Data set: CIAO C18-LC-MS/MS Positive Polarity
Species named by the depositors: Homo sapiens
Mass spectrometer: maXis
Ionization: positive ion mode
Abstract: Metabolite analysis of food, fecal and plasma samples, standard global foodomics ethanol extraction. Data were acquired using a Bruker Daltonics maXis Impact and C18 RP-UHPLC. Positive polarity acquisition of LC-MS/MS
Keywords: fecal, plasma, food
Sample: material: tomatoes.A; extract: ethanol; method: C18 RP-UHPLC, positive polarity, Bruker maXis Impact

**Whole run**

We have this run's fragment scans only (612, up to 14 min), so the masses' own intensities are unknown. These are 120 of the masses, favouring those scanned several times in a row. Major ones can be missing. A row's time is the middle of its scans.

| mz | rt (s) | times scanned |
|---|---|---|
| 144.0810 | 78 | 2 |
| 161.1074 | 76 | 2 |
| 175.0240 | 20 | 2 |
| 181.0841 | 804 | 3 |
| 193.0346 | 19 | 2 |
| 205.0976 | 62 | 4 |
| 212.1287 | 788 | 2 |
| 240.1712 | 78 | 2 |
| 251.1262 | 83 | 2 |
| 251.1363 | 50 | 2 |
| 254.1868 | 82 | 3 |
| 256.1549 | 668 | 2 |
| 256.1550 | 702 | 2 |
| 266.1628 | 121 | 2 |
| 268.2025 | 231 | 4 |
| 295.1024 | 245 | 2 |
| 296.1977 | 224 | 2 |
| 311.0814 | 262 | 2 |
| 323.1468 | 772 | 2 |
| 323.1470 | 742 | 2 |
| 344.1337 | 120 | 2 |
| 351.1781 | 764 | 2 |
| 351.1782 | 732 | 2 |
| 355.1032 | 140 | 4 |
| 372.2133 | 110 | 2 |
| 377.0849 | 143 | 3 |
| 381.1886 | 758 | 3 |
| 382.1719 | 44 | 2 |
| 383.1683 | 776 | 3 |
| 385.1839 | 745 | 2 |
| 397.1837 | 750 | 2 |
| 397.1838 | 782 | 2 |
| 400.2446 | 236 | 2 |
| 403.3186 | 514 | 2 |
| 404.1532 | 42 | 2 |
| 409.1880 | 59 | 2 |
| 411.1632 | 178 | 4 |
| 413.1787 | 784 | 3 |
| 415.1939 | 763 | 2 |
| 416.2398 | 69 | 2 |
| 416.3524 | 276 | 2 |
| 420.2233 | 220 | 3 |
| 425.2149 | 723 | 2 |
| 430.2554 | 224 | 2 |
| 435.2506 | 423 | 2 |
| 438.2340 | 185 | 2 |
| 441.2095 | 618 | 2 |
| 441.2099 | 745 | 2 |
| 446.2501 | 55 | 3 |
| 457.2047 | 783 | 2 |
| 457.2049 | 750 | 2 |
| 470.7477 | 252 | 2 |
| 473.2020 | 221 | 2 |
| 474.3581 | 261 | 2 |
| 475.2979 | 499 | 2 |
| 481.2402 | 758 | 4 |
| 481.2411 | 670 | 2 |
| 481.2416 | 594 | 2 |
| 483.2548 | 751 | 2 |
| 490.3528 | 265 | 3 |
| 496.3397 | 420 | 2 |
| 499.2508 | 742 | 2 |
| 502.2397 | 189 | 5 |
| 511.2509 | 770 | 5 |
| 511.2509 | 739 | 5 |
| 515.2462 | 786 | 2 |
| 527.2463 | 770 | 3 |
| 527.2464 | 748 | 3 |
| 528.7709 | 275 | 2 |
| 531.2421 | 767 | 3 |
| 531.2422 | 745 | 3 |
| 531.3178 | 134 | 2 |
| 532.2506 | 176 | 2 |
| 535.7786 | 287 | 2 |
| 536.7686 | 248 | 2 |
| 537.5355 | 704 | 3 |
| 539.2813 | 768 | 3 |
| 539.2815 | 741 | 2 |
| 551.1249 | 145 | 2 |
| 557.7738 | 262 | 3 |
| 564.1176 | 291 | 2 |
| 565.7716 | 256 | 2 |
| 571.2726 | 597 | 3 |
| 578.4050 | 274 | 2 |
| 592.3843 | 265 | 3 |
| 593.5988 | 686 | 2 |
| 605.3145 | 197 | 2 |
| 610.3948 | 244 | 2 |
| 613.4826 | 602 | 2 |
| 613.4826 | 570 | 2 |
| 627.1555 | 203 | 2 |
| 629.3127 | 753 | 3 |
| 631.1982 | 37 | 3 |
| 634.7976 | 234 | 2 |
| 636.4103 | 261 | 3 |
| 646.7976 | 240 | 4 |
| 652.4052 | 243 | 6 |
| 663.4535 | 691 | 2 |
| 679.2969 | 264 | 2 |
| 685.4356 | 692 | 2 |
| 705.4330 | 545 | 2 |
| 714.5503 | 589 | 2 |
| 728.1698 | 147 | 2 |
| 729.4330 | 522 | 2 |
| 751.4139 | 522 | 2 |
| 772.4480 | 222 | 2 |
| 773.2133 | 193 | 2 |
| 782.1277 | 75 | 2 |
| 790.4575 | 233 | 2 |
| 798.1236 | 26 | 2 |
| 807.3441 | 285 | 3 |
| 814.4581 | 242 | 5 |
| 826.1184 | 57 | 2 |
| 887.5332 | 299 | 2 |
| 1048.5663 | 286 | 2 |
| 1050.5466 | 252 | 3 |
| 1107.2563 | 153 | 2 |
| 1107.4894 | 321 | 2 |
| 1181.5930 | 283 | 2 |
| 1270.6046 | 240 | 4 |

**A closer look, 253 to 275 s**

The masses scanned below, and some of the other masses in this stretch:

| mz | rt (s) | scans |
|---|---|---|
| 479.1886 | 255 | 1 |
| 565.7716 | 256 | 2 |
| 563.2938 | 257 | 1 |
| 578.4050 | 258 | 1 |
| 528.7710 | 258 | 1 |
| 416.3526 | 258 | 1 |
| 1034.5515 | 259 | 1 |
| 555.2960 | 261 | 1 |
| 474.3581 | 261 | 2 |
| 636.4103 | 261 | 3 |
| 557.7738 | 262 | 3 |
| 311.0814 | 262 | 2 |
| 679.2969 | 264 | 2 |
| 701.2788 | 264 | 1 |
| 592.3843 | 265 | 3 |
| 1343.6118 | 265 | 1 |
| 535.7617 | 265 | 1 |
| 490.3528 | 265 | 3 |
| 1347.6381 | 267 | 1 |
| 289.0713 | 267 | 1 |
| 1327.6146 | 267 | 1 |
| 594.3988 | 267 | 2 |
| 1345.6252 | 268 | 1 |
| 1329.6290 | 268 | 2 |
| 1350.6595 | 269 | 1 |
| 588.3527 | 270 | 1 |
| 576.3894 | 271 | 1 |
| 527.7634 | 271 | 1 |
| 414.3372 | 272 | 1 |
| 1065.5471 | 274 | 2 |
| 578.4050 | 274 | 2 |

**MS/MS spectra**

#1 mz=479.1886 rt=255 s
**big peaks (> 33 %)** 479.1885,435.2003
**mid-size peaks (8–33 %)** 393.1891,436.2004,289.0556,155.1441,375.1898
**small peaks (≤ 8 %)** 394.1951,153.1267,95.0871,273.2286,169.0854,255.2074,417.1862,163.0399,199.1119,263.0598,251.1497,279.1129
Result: Mass differences fit C3H2O3 to 393.1891. Ion C22H32NaO10+, likely [M+Na]+ of C22H32O10; structure open. This scan alone may not settle the call.
Structure candidates for C22H32O10 [M+Na]+, most likely first:
- 14% CC1=CC(=O)CC(C)(C)C1C=CC(C)OC1OC(COC(=O)CC(=O)O)C(O)C(O)C1O (in silico)
- 86% not listed

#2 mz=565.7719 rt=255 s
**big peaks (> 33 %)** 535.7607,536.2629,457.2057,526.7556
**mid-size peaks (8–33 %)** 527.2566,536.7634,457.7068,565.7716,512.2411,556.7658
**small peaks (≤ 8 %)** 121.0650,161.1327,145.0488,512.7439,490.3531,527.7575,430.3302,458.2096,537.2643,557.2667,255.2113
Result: Mass differences fit CH2O to 535.7607. Low-mass fragments fit 161.1327 C12H17+, 121.0650 C8H9O+. Formula: undetermined. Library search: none.

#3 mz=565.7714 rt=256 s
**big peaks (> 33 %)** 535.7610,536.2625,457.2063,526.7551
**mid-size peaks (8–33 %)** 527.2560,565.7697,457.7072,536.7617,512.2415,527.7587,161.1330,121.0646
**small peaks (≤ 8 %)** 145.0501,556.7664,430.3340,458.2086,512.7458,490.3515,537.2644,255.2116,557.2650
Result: Mass differences fit CH2O to 535.7610. Low-mass fragments fit 161.1330 C12H17+. Formula: undetermined. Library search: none.

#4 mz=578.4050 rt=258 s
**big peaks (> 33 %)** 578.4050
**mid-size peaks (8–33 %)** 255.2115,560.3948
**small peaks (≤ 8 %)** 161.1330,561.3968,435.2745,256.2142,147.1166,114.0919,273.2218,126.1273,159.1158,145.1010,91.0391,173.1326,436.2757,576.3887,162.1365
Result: Mass differences fit H2O to 560.3948. Assigned product ions: 560.3948 C33H54NO6+, 435.2745 C25H39O6+, 255.2115 C19H27+, 161.1330 C12H17+. [M+H]+ of C33H55NO7; probably CC1CCC2(NC1)OC1CC3C4CCC5CC(OC6OC(CO)C(O)C(O)C6O)CCC5(C)C4CCC3(C)C1C2C or a near isomer.

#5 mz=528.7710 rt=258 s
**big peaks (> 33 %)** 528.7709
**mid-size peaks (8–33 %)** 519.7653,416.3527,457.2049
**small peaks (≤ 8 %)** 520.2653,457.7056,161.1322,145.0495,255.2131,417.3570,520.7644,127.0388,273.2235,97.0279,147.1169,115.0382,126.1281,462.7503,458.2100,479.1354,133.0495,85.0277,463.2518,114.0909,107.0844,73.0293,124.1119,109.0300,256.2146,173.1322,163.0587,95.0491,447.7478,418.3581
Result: Low-mass fragments fit 173.1322 C13H17+, 161.1322 C12H17+, 147.1169 C11H15+, 126.1281 C8H16N+, 124.1119 C8H14N+. Formula: undetermined. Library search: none.

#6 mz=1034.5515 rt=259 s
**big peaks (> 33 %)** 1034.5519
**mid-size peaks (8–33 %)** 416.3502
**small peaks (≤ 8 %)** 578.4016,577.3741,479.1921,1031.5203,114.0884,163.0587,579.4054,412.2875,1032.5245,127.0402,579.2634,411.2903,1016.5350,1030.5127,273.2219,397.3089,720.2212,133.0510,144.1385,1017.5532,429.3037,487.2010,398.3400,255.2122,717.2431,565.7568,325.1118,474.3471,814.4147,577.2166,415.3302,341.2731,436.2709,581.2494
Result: [M+H]+ of C50H83NO21; a weak lead is Tomatine, CC1CCC2(NC1)OC1CC3C4CCC5CC(OC6OC(CO)C(OC7OC(CO)C(O)C(OC8OCC(O)C(O)C8O)C7OC7OC(CO)C(O)C(O)C7O)C(O)C6O)CCC5(C)C4CCC3(C)C1C2C or something close to it. Likely class: Steroids and steroid derivatives.

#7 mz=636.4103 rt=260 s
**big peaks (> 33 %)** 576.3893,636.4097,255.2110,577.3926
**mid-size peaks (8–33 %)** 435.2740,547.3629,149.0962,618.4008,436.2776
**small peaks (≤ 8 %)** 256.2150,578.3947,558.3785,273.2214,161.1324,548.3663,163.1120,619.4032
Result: Fragment formulas: 576.3893 C33H54NO7+, 435.2740 C25H39O6+, 255.2110 C19H27+. Ion C35H58NO9+, likely [M+H]+ of C35H57NO9; structure open.
Structure candidates for C35H57NO9 [M+H]+, most likely first:
- 19% CC(=O)OC1CC(C)CNC12OC1CC3C4CCC5CC(OC6OC(CO)C(O)C(O)C6O)CCC5(C)C4CCC3(C)C1C2C (in silico)
- 81% not listed

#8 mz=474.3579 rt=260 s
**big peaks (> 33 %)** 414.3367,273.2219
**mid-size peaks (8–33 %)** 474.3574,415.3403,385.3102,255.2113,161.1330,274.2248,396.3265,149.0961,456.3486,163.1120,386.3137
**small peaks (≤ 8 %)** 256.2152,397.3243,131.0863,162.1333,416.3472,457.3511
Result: Composition C29H48NO4+; not identified further. Likely class: Steroids and steroid derivatives.

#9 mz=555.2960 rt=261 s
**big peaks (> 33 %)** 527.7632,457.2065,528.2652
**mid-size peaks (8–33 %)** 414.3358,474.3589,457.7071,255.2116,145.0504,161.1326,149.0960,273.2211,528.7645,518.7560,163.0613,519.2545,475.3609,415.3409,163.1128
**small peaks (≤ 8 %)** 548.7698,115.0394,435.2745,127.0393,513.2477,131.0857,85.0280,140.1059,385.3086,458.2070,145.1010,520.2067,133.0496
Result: Low-mass fragments fit 161.1326 C12H17+, 149.0960 C10H13O+, 131.0857 C10H11+, 127.0393 C6H7O3+, 115.0394 C5H7O3+. Formula: undetermined. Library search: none.

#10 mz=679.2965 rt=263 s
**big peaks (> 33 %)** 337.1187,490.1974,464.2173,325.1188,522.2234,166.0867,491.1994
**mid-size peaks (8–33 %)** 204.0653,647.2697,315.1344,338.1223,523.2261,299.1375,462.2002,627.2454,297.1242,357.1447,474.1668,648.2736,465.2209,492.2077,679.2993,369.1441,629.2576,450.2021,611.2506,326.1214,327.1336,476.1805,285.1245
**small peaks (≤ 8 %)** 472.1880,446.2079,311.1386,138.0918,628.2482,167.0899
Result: Mass differences fit CH4O to 647.2697. Peaks explained: 490.1974 C27H28N3O6+, 464.2173 C26H30N3O5+, 337.1187 C19H17N2O4+, 325.1188 C18H17N2O4+. [M+H]+ of C35H42N4O10; best candidate, uncertain: Hv-NCC-1, COC(=O)C1C(=O)c2c([nH]c(Cc3[nH]c(C=O)c(C)c3CCO)c2C)C1c1[nH]c(CC2NC(=O)C(C(O)CO)=C2C)c(C)c1CCC(=O)O.
Structure candidates for C35H42N4O10 [M+H]+, most likely first:
- 69% Hv-NCC-1, COC(=O)C1C(=O)c2c([nH]c(Cc3[nH]c(C=O)c(C)c3CCO)c2C)C1c1[nH]c(CC2NC(=O)C(C(O)CO)=C2C)c(C)c1CCC(=O)O
- 31% not listed

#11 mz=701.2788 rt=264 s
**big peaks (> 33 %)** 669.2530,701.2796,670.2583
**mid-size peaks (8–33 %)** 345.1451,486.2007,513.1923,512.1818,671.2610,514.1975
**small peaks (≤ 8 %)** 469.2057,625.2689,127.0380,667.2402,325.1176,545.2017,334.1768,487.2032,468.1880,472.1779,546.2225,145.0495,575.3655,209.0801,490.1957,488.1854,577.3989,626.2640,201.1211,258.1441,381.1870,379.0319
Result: Appears at about the same time as scan 10, and the two masses fit one molecule, C35H42N4O10, as [M+H]+ there and [M+Na]+ here. Mass differences fit CH4O to 669.2530. Assigned ions: 669.2530 C34H38N4NaO9+, 625.2689 C35H37N4O7+, 201.1211 C7H18N2NaO3+. [M+Na]+ of C35H42N4O10; best candidate, uncertain: Hv-NCC-1, COC(=O)C1C(=O)c2c([nH]c(Cc3[nH]c(C=O)c(C)c3CCO)c2C)C1c1[nH]c(CC2NC(=O)C(C(O)CO)=C2C)c(C)c1CCC(=O)O.
Structure candidates for C35H42N4O10 [M+Na]+, most likely first:
- 69% Hv-NCC-1, COC(=O)C1C(=O)c2c([nH]c(Cc3[nH]c(C=O)c(C)c3CCO)c2C)C1c1[nH]c(CC2NC(=O)C(C(O)CO)=C2C)c(C)c1CCC(=O)O
- 31% not listed

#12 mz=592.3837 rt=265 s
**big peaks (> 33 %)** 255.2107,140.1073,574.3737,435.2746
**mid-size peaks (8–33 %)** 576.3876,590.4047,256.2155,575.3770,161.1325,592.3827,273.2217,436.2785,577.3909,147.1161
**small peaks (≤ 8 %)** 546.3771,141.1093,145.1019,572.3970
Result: Assigned ions: 574.3737 C33H52NO7+, 435.2746 C25H39O6+, 273.2217 C19H29O+, 255.2107 C19H27+, 161.1325 C12H17+, 140.1073 C8H14NO+. Ion C33H54NO8+, likely [M+H]+ of C33H53NO8; structure open.
Structure candidates for C33H53NO8 [M+H]+, most likely first:
- 11% CC1CNC2(OC3CC4C5CCC6CC(OC7OC(CO)C(O)C(O)C7O)CCC6(C)C5CCC4(C)C3C2C)C(=O)C1 (in silico)
- 4% CC1CN=C(C(C)C2CCC3C4CC(O)C5CC(OC6OC(CO)C(O)C(O)C6O)CCC5(C)C4CCC23C)CC1=O (in silico)
- 85% not listed

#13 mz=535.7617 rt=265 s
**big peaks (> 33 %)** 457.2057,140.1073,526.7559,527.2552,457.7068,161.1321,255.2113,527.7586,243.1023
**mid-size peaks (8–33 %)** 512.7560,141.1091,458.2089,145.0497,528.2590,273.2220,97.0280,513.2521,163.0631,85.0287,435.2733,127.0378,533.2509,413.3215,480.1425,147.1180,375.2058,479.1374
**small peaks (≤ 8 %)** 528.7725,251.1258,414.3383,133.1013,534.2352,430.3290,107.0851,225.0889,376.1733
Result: Low-mass fragments fit 161.1321 C12H17+, 140.1073 C8H14NO+, 133.1013 C10H13+, 107.0851 C8H11+, 85.0287 C4H5O2+. Formula: undetermined. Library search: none.

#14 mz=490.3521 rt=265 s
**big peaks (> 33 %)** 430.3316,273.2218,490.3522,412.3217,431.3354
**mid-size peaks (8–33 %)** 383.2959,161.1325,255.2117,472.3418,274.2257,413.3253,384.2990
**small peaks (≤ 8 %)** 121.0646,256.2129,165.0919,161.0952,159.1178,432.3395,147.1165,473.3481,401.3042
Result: Peaks explained: 430.3316 C27H44NO3+, 412.3217 C27H42NO2+, 383.2959 C26H39O2+, 273.2218 C19H29O+, 255.2117 C19H27+, 161.1325 C12H17+. Ion C29H48NO5+, likely [M+H]+ of C29H47NO5; structure open.
Structure candidates for C29H47NO5 [M+H]+, most likely first:
- 15% CC(=O)OC1CC(CO)CNC12OC1CC3C4CCC5CC(O)CCC5(C)C4CCC3(C)C1C2C (in silico)
- 3% CC(=O)OC1CCC2(C)C(CCC3C2CCC2(C)C3CC3OC4(NCC(CO)CC4O)C(C)C32)C1 (in silico)
- 82% not listed

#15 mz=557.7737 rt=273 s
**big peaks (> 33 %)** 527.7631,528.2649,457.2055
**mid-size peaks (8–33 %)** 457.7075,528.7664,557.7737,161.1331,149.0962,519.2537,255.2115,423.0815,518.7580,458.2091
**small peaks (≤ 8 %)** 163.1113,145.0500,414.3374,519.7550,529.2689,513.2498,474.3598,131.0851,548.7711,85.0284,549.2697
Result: Mass differences fit CH2O to 527.7631. Low-mass fragments fit 161.1331 C12H17+, 149.0962 C10H13O+, 131.0851 C10H11+. Formula: undetermined. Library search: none.

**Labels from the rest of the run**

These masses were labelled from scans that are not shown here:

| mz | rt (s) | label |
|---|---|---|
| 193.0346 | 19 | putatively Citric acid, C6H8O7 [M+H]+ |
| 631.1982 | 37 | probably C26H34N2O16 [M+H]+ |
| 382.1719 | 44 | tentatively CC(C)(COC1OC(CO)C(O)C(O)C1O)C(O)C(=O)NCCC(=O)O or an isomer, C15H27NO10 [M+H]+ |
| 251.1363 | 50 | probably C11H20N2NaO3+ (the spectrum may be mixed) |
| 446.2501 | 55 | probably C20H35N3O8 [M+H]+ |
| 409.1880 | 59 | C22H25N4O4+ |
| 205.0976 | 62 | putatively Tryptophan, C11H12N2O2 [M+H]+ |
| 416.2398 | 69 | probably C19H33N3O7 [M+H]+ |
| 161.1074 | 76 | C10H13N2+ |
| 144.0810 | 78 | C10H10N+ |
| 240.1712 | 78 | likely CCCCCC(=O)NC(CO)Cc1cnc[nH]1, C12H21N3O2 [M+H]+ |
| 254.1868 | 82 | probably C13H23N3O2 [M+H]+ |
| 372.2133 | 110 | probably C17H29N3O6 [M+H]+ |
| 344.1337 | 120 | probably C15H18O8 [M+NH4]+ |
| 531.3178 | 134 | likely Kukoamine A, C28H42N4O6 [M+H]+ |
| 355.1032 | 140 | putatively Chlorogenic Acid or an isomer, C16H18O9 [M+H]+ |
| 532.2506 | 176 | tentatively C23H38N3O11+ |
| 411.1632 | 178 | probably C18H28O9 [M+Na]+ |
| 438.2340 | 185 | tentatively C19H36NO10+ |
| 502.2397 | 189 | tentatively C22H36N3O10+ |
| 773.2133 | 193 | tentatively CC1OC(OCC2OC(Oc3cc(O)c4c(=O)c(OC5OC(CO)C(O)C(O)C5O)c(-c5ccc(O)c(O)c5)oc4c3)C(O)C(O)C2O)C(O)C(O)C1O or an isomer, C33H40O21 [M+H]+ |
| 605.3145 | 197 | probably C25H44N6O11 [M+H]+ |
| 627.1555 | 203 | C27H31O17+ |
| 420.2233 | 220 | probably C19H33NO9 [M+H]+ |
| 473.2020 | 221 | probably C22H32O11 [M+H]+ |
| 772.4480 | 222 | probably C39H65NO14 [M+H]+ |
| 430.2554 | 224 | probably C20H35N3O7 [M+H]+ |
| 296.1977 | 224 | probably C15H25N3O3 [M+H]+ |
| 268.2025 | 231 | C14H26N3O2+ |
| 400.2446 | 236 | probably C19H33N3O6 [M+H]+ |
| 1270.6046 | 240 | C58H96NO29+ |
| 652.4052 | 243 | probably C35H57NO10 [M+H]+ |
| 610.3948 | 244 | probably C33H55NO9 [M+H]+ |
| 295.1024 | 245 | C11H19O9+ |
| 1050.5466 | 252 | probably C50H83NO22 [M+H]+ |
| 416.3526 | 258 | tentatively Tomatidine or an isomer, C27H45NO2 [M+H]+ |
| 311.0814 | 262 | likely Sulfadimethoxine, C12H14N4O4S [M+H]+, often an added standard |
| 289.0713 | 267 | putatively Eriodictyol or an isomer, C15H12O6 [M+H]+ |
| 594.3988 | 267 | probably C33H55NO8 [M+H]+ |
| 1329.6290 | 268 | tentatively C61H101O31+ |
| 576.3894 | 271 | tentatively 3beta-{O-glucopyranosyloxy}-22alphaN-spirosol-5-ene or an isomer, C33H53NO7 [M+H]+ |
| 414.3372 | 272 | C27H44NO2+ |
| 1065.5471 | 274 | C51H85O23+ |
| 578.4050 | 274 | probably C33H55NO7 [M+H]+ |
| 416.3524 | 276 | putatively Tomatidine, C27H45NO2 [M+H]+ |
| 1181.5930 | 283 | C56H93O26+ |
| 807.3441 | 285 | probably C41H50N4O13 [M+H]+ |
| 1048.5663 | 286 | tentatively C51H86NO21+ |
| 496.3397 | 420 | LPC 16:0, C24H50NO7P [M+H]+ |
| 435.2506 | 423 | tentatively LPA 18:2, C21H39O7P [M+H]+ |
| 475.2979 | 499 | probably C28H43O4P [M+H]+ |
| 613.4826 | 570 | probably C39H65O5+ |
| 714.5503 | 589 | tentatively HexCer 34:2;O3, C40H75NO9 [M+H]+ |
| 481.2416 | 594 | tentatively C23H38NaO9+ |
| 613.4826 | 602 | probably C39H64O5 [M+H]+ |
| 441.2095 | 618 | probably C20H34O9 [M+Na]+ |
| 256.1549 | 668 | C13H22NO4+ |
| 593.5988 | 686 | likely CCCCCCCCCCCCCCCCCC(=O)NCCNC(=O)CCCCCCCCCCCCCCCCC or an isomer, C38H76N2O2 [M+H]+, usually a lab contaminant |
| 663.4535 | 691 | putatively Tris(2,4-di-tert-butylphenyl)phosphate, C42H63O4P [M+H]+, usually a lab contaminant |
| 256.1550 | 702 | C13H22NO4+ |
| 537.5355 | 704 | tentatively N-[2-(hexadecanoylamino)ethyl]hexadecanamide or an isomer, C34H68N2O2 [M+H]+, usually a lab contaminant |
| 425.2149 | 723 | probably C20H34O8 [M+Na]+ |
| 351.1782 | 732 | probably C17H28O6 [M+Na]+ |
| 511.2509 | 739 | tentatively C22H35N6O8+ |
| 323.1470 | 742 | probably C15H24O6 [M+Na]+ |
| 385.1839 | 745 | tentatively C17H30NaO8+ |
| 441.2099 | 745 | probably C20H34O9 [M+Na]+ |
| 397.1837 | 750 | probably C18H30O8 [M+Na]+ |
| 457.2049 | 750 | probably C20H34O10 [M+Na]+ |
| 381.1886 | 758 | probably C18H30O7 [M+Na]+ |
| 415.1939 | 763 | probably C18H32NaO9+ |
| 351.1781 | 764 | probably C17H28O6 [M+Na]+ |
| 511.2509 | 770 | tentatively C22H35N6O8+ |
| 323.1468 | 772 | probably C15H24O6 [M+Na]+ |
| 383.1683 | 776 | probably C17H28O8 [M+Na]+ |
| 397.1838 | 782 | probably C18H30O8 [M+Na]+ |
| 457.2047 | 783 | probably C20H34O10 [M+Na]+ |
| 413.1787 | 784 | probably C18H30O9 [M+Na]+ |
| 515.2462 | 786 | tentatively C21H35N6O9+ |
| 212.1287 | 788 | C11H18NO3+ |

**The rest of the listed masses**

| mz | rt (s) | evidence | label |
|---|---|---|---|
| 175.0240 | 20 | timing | probably [M+H-H2O]+ of the molecule that gives 193.0346 (putatively Citric acid) |
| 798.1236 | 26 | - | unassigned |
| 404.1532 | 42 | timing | probably [M+Na]+ of the molecule that gives 382.1719 (C15H27NO10) |
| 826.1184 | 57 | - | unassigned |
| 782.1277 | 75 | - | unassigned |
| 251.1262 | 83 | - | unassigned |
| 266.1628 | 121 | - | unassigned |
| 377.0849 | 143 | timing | probably [M+Na]+ of the molecule that gives 355.1032 (putatively Chlorogenic Acid or an isomer) |
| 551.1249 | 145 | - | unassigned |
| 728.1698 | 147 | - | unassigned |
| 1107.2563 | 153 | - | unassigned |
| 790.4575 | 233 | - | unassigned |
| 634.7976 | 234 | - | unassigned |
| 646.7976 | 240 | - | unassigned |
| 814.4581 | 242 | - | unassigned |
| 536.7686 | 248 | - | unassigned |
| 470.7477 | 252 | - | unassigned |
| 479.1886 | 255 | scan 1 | probably C22H32O10 [M+Na]+ |
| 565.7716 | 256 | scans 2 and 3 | unassigned |
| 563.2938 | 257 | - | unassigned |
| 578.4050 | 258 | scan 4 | likely CC1CCC2(NC1)OC1CC3C4CCC5CC(OC6OC(CO)C(O)C(O)C6O)CCC5(C)C4CCC3(C)C1C2C or an isomer, C33H55NO7 [M+H]+ |
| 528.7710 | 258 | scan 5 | unassigned |
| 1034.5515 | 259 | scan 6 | tentatively Tomatine or an isomer, C50H83NO21 [M+H]+ |
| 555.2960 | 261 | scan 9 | unassigned |
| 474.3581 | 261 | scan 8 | C29H48NO4+ |
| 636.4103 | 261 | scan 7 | probably C35H57NO9 [M+H]+ |
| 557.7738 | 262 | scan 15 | unassigned |
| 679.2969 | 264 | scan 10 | tentatively Hv-NCC-1, C35H42N4O10 [M+H]+ |
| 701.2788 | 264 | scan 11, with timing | probably [M+Na]+ of the molecule that gives 679.2969 (tentatively Hv-NCC-1) |
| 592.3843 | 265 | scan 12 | probably C33H53NO8 [M+H]+ |
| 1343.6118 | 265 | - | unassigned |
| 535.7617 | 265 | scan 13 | unassigned |
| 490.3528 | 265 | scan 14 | probably C29H47NO5 [M+H]+ |
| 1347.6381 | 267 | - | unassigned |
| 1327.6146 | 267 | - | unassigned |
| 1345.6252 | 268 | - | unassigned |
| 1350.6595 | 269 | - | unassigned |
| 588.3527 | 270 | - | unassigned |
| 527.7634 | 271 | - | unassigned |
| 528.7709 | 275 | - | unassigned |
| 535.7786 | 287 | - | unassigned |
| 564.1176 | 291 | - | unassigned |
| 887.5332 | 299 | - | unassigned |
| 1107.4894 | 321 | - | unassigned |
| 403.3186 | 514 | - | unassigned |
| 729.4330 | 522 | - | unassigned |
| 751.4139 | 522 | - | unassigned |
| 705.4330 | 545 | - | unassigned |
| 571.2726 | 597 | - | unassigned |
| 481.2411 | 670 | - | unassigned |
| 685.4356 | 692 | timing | probably [M+Na]+ of the molecule that gives 663.4535 (putatively Tris(2,4-di-tert-butylphenyl)phosphate), usually a lab contaminant |
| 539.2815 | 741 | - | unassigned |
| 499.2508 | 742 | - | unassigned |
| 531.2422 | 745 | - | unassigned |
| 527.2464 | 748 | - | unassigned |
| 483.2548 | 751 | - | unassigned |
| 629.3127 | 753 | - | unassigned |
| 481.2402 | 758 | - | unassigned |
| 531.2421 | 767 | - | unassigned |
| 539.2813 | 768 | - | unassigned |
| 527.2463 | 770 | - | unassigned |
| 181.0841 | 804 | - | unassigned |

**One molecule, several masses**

- At 19 s, 2 masses probably come from one molecule, putatively Citric acid (C6H8O7): 193.0346 [M+H]+ and 175.0240 [M+H-H2O]+.
- At 44 s, 2 masses probably come from one molecule, tentatively CC(C)(COC1OC(CO)C(O)C(O)C1O)C(O)C(=O)NCCC(=O)O or an isomer (C15H27NO10): 382.1719 [M+H]+ and 404.1532 [M+Na]+.
- At 140 s, 2 masses probably come from one molecule, putatively Chlorogenic Acid or an isomer (C16H18O9): 355.1032 [M+H]+ and 377.0849 [M+Na]+.
- At 264 s, 2 masses probably come from one molecule, tentatively Hv-NCC-1 (C35H42N4O10): 679.2969 [M+H]+ and 701.2788 [M+Na]+.
- At 691 s, 2 masses probably come from one molecule, putatively Tris(2,4-di-tert-butylphenyl)phosphate (C42H63O4P), usually a lab contaminant: 663.4535 [M+H]+ and 685.4356 [M+Na]+.